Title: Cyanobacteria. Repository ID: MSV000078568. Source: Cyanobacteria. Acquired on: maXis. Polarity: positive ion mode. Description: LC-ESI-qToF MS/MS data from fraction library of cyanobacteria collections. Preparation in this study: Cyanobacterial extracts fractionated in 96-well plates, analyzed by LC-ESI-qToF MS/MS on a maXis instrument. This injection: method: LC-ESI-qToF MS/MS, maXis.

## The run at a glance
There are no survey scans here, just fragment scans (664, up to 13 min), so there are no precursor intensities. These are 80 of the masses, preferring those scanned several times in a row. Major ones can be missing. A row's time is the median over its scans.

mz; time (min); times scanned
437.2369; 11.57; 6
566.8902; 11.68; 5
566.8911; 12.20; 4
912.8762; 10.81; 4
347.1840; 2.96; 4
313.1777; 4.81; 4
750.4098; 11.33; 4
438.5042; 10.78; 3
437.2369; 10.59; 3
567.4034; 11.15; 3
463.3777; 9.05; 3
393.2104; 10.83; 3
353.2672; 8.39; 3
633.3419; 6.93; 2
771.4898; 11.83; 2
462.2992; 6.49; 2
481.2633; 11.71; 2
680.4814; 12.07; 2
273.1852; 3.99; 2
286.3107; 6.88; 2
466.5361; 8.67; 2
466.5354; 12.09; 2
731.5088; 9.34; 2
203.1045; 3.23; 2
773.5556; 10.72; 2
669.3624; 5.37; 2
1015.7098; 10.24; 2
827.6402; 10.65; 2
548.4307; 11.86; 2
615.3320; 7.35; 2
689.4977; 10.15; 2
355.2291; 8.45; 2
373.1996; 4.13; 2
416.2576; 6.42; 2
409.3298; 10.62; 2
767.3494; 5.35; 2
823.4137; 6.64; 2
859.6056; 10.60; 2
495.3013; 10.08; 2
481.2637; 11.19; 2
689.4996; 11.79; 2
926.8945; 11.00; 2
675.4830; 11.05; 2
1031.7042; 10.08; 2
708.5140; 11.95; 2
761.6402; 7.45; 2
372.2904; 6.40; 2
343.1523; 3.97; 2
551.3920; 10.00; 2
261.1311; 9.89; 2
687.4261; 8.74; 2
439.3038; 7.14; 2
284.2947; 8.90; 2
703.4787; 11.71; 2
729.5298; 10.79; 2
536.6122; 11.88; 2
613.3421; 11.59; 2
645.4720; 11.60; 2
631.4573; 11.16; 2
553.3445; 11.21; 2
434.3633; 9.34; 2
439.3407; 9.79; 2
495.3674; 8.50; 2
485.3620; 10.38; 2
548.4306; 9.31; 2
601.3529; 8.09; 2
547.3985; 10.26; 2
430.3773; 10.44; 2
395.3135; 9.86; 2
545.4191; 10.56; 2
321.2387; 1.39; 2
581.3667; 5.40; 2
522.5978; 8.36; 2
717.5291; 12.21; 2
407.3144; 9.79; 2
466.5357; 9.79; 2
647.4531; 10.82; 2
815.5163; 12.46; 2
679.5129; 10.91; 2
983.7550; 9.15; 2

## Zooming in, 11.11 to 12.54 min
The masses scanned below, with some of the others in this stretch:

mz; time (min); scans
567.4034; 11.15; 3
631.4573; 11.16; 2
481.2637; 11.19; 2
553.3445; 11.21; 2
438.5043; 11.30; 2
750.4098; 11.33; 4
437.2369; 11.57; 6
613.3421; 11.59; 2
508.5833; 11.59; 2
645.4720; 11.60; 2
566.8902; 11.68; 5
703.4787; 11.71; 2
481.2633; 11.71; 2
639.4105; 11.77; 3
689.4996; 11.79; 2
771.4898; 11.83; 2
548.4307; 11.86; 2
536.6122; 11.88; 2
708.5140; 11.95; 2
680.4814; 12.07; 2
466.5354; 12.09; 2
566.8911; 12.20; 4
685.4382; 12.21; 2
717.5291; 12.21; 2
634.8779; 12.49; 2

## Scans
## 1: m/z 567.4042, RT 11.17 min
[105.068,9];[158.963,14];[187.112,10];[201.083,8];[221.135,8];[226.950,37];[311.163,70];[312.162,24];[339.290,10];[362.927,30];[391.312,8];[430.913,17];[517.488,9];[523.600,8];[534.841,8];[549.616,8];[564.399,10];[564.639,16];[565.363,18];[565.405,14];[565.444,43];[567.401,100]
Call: Tentative composition C36H55O5+. This spectrum alone may not be enough to confirm it.

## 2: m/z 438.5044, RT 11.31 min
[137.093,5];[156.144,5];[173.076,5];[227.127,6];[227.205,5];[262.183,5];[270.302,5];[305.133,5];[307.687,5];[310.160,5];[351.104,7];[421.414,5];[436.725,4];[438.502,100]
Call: Tentative composition C30H64N+. A better scan would help confirm this.

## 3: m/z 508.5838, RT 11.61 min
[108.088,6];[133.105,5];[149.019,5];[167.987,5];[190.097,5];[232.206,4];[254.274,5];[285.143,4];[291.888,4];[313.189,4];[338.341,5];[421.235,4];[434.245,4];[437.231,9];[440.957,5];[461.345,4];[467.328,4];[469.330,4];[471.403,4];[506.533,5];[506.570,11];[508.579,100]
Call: Tentative composition C35H74N+. A better scan would help confirm this.

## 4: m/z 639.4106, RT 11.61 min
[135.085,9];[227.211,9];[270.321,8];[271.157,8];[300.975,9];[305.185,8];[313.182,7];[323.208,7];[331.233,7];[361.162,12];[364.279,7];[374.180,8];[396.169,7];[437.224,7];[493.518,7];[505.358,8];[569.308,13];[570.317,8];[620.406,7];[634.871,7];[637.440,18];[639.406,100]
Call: Tentative composition C33H60NaO10+. A better scan would help confirm this.

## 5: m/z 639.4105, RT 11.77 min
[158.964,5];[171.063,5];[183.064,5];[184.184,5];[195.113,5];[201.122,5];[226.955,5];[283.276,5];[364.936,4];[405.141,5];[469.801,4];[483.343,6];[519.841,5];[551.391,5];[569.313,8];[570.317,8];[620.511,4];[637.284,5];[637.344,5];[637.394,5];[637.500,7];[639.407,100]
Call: Tentative composition C33H60NaO10+. A better scan would help confirm this.

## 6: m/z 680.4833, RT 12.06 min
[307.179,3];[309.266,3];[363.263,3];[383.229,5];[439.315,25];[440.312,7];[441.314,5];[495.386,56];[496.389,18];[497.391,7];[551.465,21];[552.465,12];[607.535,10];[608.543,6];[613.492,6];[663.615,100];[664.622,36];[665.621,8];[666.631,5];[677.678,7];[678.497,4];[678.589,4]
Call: Tentative composition C42H67NO4P+. A better scan would help confirm this. Much of the strong signal is not assigned to this ion.

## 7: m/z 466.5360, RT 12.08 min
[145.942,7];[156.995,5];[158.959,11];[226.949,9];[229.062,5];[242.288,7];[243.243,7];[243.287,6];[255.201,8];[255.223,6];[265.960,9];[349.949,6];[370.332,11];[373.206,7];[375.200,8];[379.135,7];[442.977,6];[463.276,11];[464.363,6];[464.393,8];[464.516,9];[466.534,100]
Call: Tentative composition C32H68N+. A better scan would help confirm this.

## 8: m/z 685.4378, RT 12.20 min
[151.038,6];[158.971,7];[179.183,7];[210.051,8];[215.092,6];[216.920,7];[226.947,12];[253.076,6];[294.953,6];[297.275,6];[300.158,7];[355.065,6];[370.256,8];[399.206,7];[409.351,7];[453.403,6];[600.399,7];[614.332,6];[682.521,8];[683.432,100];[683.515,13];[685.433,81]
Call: The ion is C42H63NaO4P+. Another ion of the same compound would help confirm this.

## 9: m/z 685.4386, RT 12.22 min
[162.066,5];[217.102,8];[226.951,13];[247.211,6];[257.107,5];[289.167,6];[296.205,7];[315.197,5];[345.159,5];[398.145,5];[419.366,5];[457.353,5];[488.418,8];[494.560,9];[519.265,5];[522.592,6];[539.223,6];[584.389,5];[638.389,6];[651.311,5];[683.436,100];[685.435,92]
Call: The ion is C42H63NaO4P+. Another ion of the same compound would help confirm this.

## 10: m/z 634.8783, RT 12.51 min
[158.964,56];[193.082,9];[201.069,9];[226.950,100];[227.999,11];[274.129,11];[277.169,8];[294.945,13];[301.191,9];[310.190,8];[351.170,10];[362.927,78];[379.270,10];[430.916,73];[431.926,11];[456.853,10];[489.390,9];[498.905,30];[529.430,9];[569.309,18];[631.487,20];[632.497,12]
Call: Reads as salt cluster ion. A better scan would help confirm this.

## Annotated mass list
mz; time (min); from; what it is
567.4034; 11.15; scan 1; tentatively C36H55O5+
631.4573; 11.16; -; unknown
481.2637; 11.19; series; likely an ethoxylated polymer, in a series 44.026 Da apart in neutral mass
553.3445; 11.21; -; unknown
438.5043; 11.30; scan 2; tentatively C30H64N+
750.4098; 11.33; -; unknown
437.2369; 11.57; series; likely an ethoxylated polymer, in a series 44.026 Da apart in neutral mass
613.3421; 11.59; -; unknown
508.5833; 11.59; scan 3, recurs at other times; tentatively C35H74N+ (perhaps background, or a peak's tail)
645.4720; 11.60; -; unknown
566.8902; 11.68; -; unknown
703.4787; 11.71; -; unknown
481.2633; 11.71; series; likely an ethoxylated polymer, in a series 44.026 Da apart in neutral mass
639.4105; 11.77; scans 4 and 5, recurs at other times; tentatively C33H60NaO10+ (perhaps background, or a peak's tail)
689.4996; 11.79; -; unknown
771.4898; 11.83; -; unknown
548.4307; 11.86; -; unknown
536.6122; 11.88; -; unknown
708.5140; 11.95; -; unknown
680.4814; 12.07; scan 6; tentatively C42H67NO4P+ (the spectrum may be mixed)
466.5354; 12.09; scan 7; tentatively C32H68N+
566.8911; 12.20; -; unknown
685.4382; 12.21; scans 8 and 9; probably C42H63NaO4P+
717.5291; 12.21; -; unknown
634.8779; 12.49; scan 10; probably a salt cluster ion